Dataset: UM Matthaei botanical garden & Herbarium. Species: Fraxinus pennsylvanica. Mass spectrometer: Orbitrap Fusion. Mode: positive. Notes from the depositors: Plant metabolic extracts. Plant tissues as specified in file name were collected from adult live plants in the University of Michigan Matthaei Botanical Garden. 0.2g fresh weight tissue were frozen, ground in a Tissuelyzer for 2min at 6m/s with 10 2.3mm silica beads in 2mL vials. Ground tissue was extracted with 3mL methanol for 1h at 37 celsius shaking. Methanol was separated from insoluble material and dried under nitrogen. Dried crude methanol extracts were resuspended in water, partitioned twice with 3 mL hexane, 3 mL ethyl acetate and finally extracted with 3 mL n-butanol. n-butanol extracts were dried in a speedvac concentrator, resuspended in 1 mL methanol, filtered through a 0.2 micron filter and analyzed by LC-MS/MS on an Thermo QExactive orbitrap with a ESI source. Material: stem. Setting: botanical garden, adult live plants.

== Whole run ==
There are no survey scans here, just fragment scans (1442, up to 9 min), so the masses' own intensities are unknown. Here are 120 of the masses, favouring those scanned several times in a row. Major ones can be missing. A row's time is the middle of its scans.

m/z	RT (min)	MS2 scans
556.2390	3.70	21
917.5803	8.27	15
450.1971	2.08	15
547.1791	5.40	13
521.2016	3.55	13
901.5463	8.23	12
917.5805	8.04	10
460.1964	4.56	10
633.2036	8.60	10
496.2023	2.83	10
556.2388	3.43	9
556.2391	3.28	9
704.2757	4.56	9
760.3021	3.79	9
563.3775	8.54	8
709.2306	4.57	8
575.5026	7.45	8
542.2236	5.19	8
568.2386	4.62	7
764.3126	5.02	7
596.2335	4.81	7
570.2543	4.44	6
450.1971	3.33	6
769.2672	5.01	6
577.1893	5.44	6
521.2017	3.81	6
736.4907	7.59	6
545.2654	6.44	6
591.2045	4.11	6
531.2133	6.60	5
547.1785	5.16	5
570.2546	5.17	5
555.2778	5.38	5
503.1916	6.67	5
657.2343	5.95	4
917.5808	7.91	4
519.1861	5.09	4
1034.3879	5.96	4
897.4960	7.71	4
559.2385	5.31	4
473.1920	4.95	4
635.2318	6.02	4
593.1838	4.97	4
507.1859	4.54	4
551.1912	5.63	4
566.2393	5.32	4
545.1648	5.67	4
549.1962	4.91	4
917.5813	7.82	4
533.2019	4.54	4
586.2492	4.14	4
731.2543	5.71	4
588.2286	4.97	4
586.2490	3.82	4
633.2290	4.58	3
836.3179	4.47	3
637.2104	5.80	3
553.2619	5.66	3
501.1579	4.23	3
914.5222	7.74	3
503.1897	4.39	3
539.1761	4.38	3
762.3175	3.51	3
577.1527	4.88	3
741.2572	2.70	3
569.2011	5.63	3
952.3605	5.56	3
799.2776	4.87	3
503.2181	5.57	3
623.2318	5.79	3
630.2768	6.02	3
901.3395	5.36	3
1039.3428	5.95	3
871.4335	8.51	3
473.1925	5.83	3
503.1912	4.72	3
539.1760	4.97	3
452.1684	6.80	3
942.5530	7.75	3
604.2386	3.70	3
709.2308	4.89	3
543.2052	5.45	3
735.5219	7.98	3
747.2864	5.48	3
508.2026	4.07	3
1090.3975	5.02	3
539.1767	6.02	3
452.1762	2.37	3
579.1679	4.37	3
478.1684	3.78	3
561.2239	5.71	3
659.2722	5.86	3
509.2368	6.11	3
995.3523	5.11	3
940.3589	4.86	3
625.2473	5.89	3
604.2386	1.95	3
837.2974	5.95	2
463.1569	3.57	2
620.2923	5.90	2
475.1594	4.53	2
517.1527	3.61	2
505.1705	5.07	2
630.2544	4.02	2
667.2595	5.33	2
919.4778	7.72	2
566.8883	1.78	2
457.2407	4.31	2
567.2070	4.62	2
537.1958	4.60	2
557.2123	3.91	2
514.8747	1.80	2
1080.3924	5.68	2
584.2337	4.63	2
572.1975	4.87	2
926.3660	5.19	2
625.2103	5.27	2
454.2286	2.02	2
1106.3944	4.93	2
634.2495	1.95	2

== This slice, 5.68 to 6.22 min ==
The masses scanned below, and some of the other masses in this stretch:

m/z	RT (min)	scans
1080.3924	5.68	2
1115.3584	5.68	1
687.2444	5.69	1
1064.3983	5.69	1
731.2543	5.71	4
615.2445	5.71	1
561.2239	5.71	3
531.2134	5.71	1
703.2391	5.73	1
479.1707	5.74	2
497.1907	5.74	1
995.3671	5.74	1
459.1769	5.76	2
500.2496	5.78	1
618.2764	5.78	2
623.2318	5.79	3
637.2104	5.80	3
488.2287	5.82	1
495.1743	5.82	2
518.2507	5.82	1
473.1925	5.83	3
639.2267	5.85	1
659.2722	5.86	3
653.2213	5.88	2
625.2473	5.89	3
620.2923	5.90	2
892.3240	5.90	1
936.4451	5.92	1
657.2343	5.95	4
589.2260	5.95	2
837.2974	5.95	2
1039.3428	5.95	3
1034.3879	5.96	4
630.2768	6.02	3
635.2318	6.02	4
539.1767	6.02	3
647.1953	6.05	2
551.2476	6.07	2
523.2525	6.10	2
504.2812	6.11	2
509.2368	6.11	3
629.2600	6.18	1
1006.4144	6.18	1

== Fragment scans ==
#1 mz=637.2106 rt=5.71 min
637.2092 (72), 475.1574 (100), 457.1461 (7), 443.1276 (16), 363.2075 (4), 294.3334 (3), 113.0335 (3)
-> Best ion formula, uncertain: C28H38NaO15+. Confidence 0.65.
Peak formulas, by exact mass: 457.1461 C22H26NaO9+; 475.1574 C22H28NaO10+; 637.2092 precursor

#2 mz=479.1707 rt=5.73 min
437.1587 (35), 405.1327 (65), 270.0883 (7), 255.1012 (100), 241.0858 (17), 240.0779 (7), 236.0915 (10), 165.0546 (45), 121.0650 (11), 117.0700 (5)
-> Neutral losses: C2H2O to 437.1587. Tentative formulas, best first: C27H27O8+, score 0.88. If C27H27O8+: assigned ions: 437.1587 C25H25O7+, 405.1327 C24H21O6+, 255.1012 C16H15O3+, 241.0858 C15H13O3+, 165.0546 C9H9O3+, 121.0650 C8H9O+, 117.0700 C9H9+. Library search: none.

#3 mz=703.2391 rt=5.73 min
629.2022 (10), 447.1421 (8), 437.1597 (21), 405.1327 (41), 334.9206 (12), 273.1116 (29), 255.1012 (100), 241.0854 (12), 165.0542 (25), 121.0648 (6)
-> Fragments with one fitting formula: 121.0648 C8H9O+. No confident formula. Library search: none.

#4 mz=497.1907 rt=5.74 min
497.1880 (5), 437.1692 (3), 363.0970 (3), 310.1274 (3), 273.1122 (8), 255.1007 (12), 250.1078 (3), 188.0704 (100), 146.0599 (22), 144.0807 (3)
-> Best ion formula, uncertain: C26H29N2O8+. A better scan would help confirm this. Confidence 0.53.
Peak formulas, by exact mass: 146.0599 C9H8NO+; 188.0704 C11H10NO2+; 255.1007 C16H15O3+; 273.1122 C16H17O4+; 497.1880 precursor

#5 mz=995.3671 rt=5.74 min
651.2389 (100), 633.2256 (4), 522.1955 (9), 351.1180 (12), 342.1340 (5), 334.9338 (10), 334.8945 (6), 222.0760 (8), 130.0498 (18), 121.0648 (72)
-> Fragments with one fitting formula: 130.0498 C5H8NO3+, 121.0648 C8H9O+. No confident formula. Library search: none.

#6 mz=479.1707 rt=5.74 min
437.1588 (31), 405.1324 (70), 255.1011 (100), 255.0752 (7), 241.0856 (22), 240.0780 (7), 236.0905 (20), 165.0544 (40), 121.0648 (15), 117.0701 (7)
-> Neutral losses: C2H2O to 437.1588. Fragments with one fitting formula: 121.0648 C8H9O+, 117.0701 C9H9+. No confident formula. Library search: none.

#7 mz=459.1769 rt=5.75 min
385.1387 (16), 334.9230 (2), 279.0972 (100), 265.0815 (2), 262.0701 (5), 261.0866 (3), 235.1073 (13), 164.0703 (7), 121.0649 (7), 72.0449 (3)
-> Fragments with one fitting formula: 121.0649 C8H9O+. Tentative formulas, best first: C23H27N2O8+, score 0.29. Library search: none.

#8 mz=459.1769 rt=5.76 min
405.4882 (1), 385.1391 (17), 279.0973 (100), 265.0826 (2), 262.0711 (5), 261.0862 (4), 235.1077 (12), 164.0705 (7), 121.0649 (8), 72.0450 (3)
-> Fragments with one fitting formula: 121.0649 C8H9O+. Tentative formulas, best first: C23H27N2O8+, score 0.35. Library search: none.

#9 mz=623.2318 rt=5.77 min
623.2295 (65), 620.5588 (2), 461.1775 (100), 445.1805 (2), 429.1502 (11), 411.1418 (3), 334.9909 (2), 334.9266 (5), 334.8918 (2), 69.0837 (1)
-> C28H40NaO14+; most likely C28H40O14 as [M+Na]+. No structure assigned. Confidence 0.88.
Peak formulas, by exact mass: 429.1502 C21H26NaO8+; 461.1775 C22H30NaO9+; 623.2295 precursor

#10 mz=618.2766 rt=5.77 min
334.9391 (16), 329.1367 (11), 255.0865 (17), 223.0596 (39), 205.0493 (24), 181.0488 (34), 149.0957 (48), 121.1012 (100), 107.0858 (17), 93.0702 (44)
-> Appears at about the same time as scan 9, and the two masses fit one molecule, C28H40O14, as [M+Na]+ there and [M+NH4]+ here. That would make the ion C28H44NO14+.
Peak formulas, by exact mass: 93.0702 C7H9+; 107.0858 C8H11+; 121.1012 C9H13+; 149.0957 C10H13O+; 181.0488 C9H9O4+; 205.0493 C11H9O4+; 223.0596 C11H11O5+; 255.0865 C12H15O6+

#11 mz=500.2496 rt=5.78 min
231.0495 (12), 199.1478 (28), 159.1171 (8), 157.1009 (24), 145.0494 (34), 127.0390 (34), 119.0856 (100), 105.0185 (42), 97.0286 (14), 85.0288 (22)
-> C24H38NO10+; most likely C24H34O10 as [M+NH4]+. No structure assigned. Confidence 0.86.
Peak formulas, by exact mass: 85.0288 C4H5O2+; 97.0286 C5H5O2+; 105.0185 C3H5O4+; 119.0856 C9H11+; 127.0390 C6H7O3+; 145.0494 C6H9O4+; 157.1009 C12H13+; 159.1171 C12H15+; 199.1478 C15H19+; 231.0495 C9H11O7+

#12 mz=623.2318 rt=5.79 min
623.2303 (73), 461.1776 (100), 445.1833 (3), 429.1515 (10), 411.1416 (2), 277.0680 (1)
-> C28H40NaO14+; most likely C28H40O14 as [M+Na]+. No structure assigned. Confidence 0.88.
Peak formulas, by exact mass: 429.1515 C21H26NaO8+; 461.1776 C22H30NaO9+; 623.2303 precursor

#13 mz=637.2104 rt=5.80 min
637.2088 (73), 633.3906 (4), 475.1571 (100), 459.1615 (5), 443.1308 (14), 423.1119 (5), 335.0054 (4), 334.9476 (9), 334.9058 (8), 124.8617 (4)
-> The ion is C28H38NaO15+. Confidence 0.91.
Peak formulas, by exact mass: 443.1308 C21H24NaO9+; 459.1615 C22H28NaO9+; 475.1571 C22H28NaO10+; 637.2088 precursor

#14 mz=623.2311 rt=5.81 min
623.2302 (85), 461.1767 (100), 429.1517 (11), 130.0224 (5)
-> The ion is C28H40NaO14+. Confidence 0.97.
Peak formulas, by exact mass: 429.1517 C21H26NaO8+; 461.1767 C22H30NaO9+; 623.2302 precursor

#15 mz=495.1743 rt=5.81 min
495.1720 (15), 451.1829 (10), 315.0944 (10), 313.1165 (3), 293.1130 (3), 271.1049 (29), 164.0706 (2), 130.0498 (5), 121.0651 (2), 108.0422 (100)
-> Fragments with one fitting formula: 130.0498 C5H8NO3+. Tentative formulas, best first: C24H28N2NaO8+, score 0.08. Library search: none.

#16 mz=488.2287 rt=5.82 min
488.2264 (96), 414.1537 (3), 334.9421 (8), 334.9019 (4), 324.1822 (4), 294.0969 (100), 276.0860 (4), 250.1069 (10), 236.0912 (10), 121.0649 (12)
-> Fragments with one fitting formula: 121.0649 C8H9O+. Tentative formulas, best first: C26H34NO8+, score 0.43. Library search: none.

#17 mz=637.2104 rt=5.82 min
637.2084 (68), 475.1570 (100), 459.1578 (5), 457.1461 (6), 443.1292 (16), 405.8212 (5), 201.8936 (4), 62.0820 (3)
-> The ion is C28H38NaO15+. Confidence 0.91.
Peak formulas, by exact mass: 457.1461 C22H26NaO9+; 475.1570 C22H28NaO10+; 637.2084 precursor

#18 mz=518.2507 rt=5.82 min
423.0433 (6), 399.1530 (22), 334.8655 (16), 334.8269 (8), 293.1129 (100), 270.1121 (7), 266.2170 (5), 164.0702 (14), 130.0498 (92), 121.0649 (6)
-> Fragments with one fitting formula: 130.0498 C5H8NO3+, 121.0649 C8H9O+. No confident formula. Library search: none.

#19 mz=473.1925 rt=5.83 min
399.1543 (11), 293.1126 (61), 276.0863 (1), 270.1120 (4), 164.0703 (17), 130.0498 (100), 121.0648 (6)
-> Fragments with one fitting formula: 130.0498 C5H8NO3+, 121.0648 C8H9O+. Tentative formulas, best first: C24H29N2O8+, score 0.34. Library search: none.

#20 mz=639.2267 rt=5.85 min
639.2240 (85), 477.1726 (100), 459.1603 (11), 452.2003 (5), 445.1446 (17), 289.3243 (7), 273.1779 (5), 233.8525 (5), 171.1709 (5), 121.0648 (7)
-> Neutral losses: C6H10O5 to 477.1726. Fragments with one fitting formula: 121.0648 C8H9O+. No confident formula. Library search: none.

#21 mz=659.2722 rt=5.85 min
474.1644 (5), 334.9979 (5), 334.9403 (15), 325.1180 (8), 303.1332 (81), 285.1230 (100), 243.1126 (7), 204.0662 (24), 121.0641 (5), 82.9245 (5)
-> C35H39N4O9+; most likely C35H38N4O9 as [M+H]+. No structure assigned. Confidence 0.91. Likely class: Tetrapyrroles and derivatives.
Peak formulas, by exact mass: 121.0641 C8H9O+; 204.0662 C11H10NO3+; 243.1126 C14H15N2O2+; 285.1230 C16H17N2O3+; 303.1332 C16H19N2O4+; 325.1180 C18H17N2O4+; 474.1644 C26H24N3O6+
Structure candidates for C35H38N4O9 [M+H]+, most likely first: COC(=O)C1C(=O)c2c([nH]c(Cc3[nH]c(C=O)c(C)c3CCO)c2C)C1c1[nH]c(C=C2NC(=O)C(C3CO3)=C2C)c(C)c1CCC(=O)O (in silico), p=0.20; other, p=0.80

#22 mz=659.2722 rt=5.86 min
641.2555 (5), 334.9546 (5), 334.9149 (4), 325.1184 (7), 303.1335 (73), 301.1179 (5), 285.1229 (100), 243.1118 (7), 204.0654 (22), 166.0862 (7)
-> C35H39N4O9+; most likely C35H38N4O9 as [M+H]+. No structure assigned. Confidence 0.92. Likely class: Tetrapyrroles and derivatives.
Peak formulas, by exact mass: 166.0862 C9H12NO2+; 204.0654 C11H10NO3+; 243.1118 C14H15N2O2+; 285.1229 C16H17N2O3+; 301.1179 C16H17N2O4+; 303.1335 C16H19N2O4+; 325.1184 C18H17N2O4+
Structure candidates for C35H38N4O9 [M+H]+, most likely first: COC(=O)C1C(=O)c2c([nH]c(Cc3[nH]c(C=O)c(C)c3CCO)c2C)C1c1[nH]c(C=C2NC(=O)C(C3CO3)=C2C)c(C)c1CCC(=O)O (in silico), p=0.20; other, p=0.80

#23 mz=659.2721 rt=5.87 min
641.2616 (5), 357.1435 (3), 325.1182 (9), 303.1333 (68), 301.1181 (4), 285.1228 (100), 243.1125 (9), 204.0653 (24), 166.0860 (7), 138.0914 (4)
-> C35H39N4O9+; most likely C35H38N4O9 as [M+H]+. No structure assigned. Confidence 0.92. Likely class: Tetrapyrroles and derivatives.
Peak formulas, by exact mass: 166.0860 C9H12NO2+; 204.0653 C11H10NO3+; 243.1125 C14H15N2O2+; 285.1228 C16H17N2O3+; 301.1181 C16H17N2O4+; 303.1333 C16H19N2O4+; 325.1182 C18H17N2O4+; 641.2616 C35H37N4O8+
Structure candidates for C35H38N4O9 [M+H]+, most likely first: COC(=O)C1C(=O)c2c([nH]c(Cc3[nH]c(C=O)c(C)c3CCO)c2C)C1c1[nH]c(C=C2NC(=O)C(C3CO3)=C2C)c(C)c1CCC(=O)O (in silico), p=0.20; other, p=0.80

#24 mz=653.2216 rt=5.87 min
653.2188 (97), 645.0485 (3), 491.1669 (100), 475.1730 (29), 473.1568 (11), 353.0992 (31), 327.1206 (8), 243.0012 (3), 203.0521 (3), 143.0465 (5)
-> C32H38NaO13+; most likely C32H38O13 as [M+Na]+. No structure assigned. Confidence 0.97. Likely class: Prenol lipids.
Peak formulas, by exact mass: 143.0465 C8H8NaO+; 327.1206 C17H20NaO5+; 353.0992 C18H18NaO6+; 473.1568 C26H26NaO7+; 491.1669 C26H28NaO8+; 653.2188 precursor
Structure candidates for C32H38O13 [M+Na]+, most likely first: CC=C1C(OC2OC(CO)C(O)C(O)C2O)OC=C(C(=O)OCCc2ccc(O)cc2)C1CC(=O)Oc1ccc(CCO)cc1, p=0.07; CC=C1C(OC2OC(CO)C(O)C(O)C2O)OC=C(C(=O)OCCc2ccc(O)cc2)C1CC(=O)OCCc1ccc(O)cc1, p=0.07; other, p=0.86

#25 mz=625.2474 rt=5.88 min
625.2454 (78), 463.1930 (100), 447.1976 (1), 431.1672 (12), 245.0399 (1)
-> Best ion formula, uncertain: C28H42NaO14+. Confidence 0.83.
Peak formulas, by exact mass: 431.1672 C21H28NaO8+; 463.1930 C22H32NaO9+; 625.2454 precursor

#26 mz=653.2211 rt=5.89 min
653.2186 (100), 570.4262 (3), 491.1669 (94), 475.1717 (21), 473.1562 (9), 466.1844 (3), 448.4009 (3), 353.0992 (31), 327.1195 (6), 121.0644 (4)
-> C32H38NaO13+; most likely C32H38O13 as [M+Na]+. No structure assigned. Confidence 0.97. Likely class: Prenol lipids.
Peak formulas, by exact mass: 327.1195 C17H20NaO5+; 353.0992 C18H18NaO6+; 473.1562 C26H26NaO7+; 475.1717 C26H28NaO7+; 491.1669 C26H28NaO8+; 653.2186 precursor
Structure candidates for C32H38O13 [M+Na]+, most likely first: CC=C1C(OC2OC(CO)C(O)C(O)C2O)OC=C(C(=O)OCCc2ccc(O)cc2)C1CC(=O)Oc1ccc(CCO)cc1, p=0.07; CC=C1C(OC2OC(CO)C(O)C(O)C2O)OC=C(C(=O)OCCc2ccc(O)cc2)C1CC(=O)OCCc1ccc(O)cc1, p=0.07; other, p=0.86

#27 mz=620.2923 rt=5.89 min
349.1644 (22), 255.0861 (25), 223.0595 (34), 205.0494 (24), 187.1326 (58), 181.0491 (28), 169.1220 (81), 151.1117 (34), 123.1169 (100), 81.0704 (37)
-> Best ion formula, uncertain: C28H46NO14+. This ion alone may not settle the call. Confidence 0.80.
Peak formulas, by exact mass: 81.0704 C6H9+; 123.1169 C9H15+; 151.1117 C10H15O+; 169.1220 C10H17O2+; 181.0491 C9H9O4+; 187.1326 C10H19O3+; 205.0494 C11H9O4+; 223.0595 C11H11O5+; 255.0861 C12H15O6+; 349.1644 C19H25O6+

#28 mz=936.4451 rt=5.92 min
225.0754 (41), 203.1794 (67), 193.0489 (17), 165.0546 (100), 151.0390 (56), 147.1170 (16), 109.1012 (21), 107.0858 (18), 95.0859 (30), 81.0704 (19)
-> Fragments with one fitting formula: 147.1170 C11H15+, 109.1012 C8H13+, 107.0858 C8H11+, 95.0859 C7H11+. No confident formula. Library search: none.

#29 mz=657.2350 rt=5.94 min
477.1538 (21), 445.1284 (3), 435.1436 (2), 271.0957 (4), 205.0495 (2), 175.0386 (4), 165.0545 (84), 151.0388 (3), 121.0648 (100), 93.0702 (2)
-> Fragments with one fitting formula: 121.0648 C8H9O+. Tentative formulas, best first: C41H34N2NaO5+, score 0.22; C37H37O11+, score 0.14. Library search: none.

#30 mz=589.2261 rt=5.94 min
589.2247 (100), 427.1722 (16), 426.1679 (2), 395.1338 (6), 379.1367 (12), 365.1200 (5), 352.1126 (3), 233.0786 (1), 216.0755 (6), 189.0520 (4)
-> C28H38NaO12+; most likely C28H38O12 as [M+Na]+. No structure assigned. Confidence 1.00.
Peak formulas, by exact mass: 189.0520 C9H10NaO3+; 216.0755 C11H13NaO3+•; 233.0786 C11H14NaO4+; 352.1126 C15H21NaO8+•; 365.1200 C16H22NaO8+; 379.1367 C17H24NaO8+; 395.1338 C19H23O9+; 427.1722 C22H28NaO7+; 589.2247 precursor

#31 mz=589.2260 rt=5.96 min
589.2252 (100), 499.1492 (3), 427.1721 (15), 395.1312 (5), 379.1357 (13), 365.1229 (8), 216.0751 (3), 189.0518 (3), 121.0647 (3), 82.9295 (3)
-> C28H38NaO12+; most likely C28H38O12 as [M+Na]+. No structure assigned. Confidence 0.94.
Peak formulas, by exact mass: 121.0647 C8H9O+; 189.0518 C9H10NaO3+; 216.0751 C11H13NaO3+•; 365.1229 C18H21O8+; 379.1357 C17H24NaO8+; 395.1312 C17H24NaO9+; 427.1721 C22H28NaO7+; 589.2252 precursor

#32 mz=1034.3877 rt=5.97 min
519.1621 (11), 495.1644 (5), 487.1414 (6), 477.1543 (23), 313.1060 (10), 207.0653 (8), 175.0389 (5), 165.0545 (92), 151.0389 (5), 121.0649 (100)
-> C49H64NO23+; most likely C49H60O23 as [M+NH4]+. No structure assigned. Confidence 0.89. Likely class: Carboxylic acids and derivatives.
Peak formulas, by exact mass: 121.0649 C8H9O+; 151.0389 C8H7O3+; 165.0545 C9H9O3+; 175.0389 C10H7O3+; 207.0653 C11H11O4+; 313.1060 C18H17O5+; 477.1543 C27H25O8+; 495.1644 C27H27O9+; 519.1621 C39H21NO+•
Structure candidates for C49H60O23 [M+NH4]+, most likely first: CC=C1C(OC2OC(CO)C(O)C(O)C2O)OC=C(C(=O)OC)C1CC(=O)Oc1ccc(CCOC(=O)C2=COC(OC3OC(CO)C(O)C(O)C3O)C(=CC)C2CC(=O)Oc2ccc(CCO)cc2)cc1, p=0.08; CC=C1C(OC2OC(CO)C(O)C(O)C2O)OC=C(C(=O)OC)C1CC(=O)Oc1ccc(CCOC(=O)C2=COC(OC3OC(CO)C(O)C(O)C3O)C(=CC)C2CC(=O)OCCc2ccc(O)cc2)cc1, p=0.07; CC=C1C(OC2OC(CO)C(O)C(O)C2O)OC=C(C(=O)OC)C1CC(=O)OCCc1ccc(OC(=O)CC2C(C(=O)OCCc3ccc(O)cc3)=COC(OC3OC(CO)C(O)C(O)C3O)C2=CC)cc1 (in silico), p=0.05; CC=C1C(OC2OC(CO)C(O)C(O)C2O)OC=C(C(=O)OC)C1CC(=O)Oc1ccc(CCOC(=O)CC2C(C(=O)OCCc3ccc(O)cc3)=COC(OC3OC(CO)C(O)C(O)C3O)C2=CC)cc1 (in silico), p=0.03; other, p=0.77

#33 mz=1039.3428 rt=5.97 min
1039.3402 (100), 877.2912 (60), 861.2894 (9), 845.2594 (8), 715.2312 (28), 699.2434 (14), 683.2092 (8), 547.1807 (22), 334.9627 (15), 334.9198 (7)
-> Comes out with scan 32, and together they fit one molecule, C49H60O23, as [M+NH4]+ there and [M+Na]+ here. That would make the ion C49H60NaO23+.
Peak formulas, by exact mass: 699.2434 C39H39O12+; 845.2594 C42H46NaO17+; 1039.3402 precursor
Structure candidates for C49H60O23 [M+Na]+, most likely first: CC=C1C(OC2OC(CO)C(O)C(O)C2O)OC=C(C(=O)OC)C1CC(=O)Oc1ccc(CCOC(=O)C2=COC(OC3OC(CO)C(O)C(O)C3O)C(=CC)C2CC(=O)OCCc2ccc(O)cc2)cc1, p=0.06; CC=C1C(OC2OC(CO)C(O)C(O)C2O)OC=C(C(=O)OC)C1CC(=O)Oc1ccc(CCOC(=O)C2=COC(OC3OC(CO)C(O)C(O)C3O)C(=CC)C2CC(=O)Oc2ccc(CCO)cc2)cc1, p=0.05; other, p=0.89

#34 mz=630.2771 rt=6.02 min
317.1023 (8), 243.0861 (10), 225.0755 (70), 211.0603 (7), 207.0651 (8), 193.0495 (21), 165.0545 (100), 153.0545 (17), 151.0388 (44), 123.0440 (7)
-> C29H44NO14+; most likely C29H40O14 as [M+NH4]+. No structure assigned. This ion alone may not settle the call. Confidence 0.82.
Peak formulas, by exact mass: 123.0440 C7H7O2+; 151.0388 C8H7O3+; 153.0545 C8H9O3+; 165.0545 C9H9O3+; 193.0495 C10H9O4+; 207.0651 C11H11O4+; 211.0603 C10H11O5+; 225.0755 C11H13O5+; 243.0861 C11H15O6+; 317.1023 C17H17O6+

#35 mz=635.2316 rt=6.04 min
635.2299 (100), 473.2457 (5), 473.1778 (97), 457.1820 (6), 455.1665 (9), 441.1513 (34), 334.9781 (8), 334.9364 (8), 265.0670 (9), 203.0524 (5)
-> Appears at about the same time as scan 34, and together they fit one molecule, C29H40O14, as [M+NH4]+ there and [M+Na]+ here. The ion is then C29H40NaO14+.
Peak formulas, by exact mass: 203.0524 C6H12NaO6+; 265.0670 C11H14NaO6+; 441.1513 C22H26NaO8+; 455.1665 C23H28NaO8+; 457.1820 C23H30NaO8+; 473.1778 C23H30NaO9+; 635.2299 precursor

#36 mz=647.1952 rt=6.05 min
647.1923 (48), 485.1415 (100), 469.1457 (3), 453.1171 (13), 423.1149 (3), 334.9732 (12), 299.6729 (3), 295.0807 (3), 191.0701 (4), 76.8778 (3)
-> C29H36NaO15+; most likely C29H36O15 as [M+Na]+. No structure assigned. Confidence 0.84.
Peak formulas, by exact mass: 191.0701 C11H11O3+; 485.1415 C23H26NaO10+; 647.1923 precursor

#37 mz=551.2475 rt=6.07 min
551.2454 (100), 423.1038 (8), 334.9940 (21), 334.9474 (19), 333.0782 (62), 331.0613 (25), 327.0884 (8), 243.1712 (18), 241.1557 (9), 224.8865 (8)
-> Best ion formula, uncertain: C26H40NaO11+. This ion alone may not settle the call.

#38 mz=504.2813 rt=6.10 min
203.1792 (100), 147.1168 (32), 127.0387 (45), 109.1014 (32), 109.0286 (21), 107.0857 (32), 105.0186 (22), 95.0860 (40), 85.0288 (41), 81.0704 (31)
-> C24H42NO10+; most likely C24H38O10 as [M+NH4]+. No structure assigned. Confidence 0.99.
Peak formulas, by exact mass: 81.0704 C6H9+; 85.0288 C4H5O2+; 95.0860 C7H11+; 105.0186 C3H5O4+; 107.0857 C8H11+; 109.0286 C6H5O2+; 109.1014 C8H13+; 127.0387 C6H7O3+; 147.1168 C11H15+; 203.1792 C15H23+

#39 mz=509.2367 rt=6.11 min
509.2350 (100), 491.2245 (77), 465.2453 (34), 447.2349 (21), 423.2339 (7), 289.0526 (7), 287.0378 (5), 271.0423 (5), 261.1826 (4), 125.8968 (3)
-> Comes out with scan 38, and the two masses fit one molecule, C24H38O10, as [M+NH4]+ there and [M+Na]+ here. The ion is then C24H38NaO10+.
Peak formulas, by exact mass: 261.1826 C15H26NaO2+; 271.0423 C9H12NaO8+; 287.0378 C9H12NaO9+; 289.0526 C9H14NaO9+; 423.2339 C21H36NaO7+; 447.2349 C23H36NaO7+; 465.2453 C23H38NaO8+; 491.2245 C24H36NaO9+; 509.2350 precursor

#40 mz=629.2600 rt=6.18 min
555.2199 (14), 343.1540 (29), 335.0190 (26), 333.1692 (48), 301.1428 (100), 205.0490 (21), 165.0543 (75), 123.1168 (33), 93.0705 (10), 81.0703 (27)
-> Fragments with one fitting formula: 123.1168 C9H15+, 81.0703 C6H9+. No confident formula. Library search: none.

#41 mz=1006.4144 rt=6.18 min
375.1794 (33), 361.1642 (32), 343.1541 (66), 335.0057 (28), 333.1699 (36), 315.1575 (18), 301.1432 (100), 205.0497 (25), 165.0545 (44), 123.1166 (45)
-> Fragments with one fitting formula: 123.1166 C9H15+. No confident formula. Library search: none.

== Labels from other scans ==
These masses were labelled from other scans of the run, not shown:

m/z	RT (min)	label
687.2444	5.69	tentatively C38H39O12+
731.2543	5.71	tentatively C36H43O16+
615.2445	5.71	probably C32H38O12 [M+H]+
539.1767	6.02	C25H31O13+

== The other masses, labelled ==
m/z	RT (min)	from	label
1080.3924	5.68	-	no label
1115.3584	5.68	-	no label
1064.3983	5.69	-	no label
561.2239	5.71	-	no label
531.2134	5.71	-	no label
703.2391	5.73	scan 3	no label
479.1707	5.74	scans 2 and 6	no label
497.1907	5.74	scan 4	tentatively C26H29N2O8+
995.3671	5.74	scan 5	no label
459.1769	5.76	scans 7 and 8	no label
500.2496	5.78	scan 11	probably C24H34O10 [M+NH4]+
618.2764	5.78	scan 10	probably C28H40O14 [M+NH4]+
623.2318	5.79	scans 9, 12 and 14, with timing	probably [M+Na]+ of the molecule that gives 618.2764 (C28H40O14)
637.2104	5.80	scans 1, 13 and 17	tentatively C28H38NaO15+
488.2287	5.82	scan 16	no label
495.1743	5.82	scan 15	no label
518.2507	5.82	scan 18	no label
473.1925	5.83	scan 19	no label
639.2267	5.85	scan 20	no label
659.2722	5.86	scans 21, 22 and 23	probably C35H38N4O9 [M+H]+
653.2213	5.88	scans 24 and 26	probably C32H38O13 [M+Na]+
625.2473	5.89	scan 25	tentatively C28H42NaO14+
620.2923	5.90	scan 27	tentatively C28H46NO14+
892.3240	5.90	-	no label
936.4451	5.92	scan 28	no label
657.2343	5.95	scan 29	no label
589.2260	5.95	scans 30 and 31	probably C28H38O12 [M+Na]+
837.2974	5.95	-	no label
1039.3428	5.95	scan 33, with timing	probably [M+Na]+ of the molecule that gives 1034.3879 (C49H60O23)
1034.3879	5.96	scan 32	probably C49H60O23 [M+NH4]+
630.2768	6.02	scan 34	probably C29H40O14 [M+NH4]+
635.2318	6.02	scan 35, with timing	probably [M+Na]+ of the molecule that gives 630.2768 (C29H40O14)
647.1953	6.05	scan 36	probably C29H36O15 [M+Na]+
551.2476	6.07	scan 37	tentatively C26H40NaO11+
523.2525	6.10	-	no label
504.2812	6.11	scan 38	probably C24H38O10 [M+NH4]+
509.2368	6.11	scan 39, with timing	probably [M+Na]+ of the molecule that gives 504.2812 (C24H38O10)
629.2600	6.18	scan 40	no label
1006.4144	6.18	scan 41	no label

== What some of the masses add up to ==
- At 5.78 min, 2 masses probably come from one molecule, C28H40O14: 618.2764 [M+NH4]+ and 623.2318 [M+Na]+.
- At 5.96 min, 2 masses probably come from one molecule, C49H60O23: 1034.3879 [M+NH4]+ and 1039.3428 [M+Na]+.
- At 6.02 min, 2 masses probably come from one molecule, C29H40O14: 630.2768 [M+NH4]+ and 635.2318 [M+Na]+.
- At 6.11 min, 2 masses probably come from one molecule, C24H38O10: 504.2812 [M+NH4]+ and 509.2368 [M+Na]+.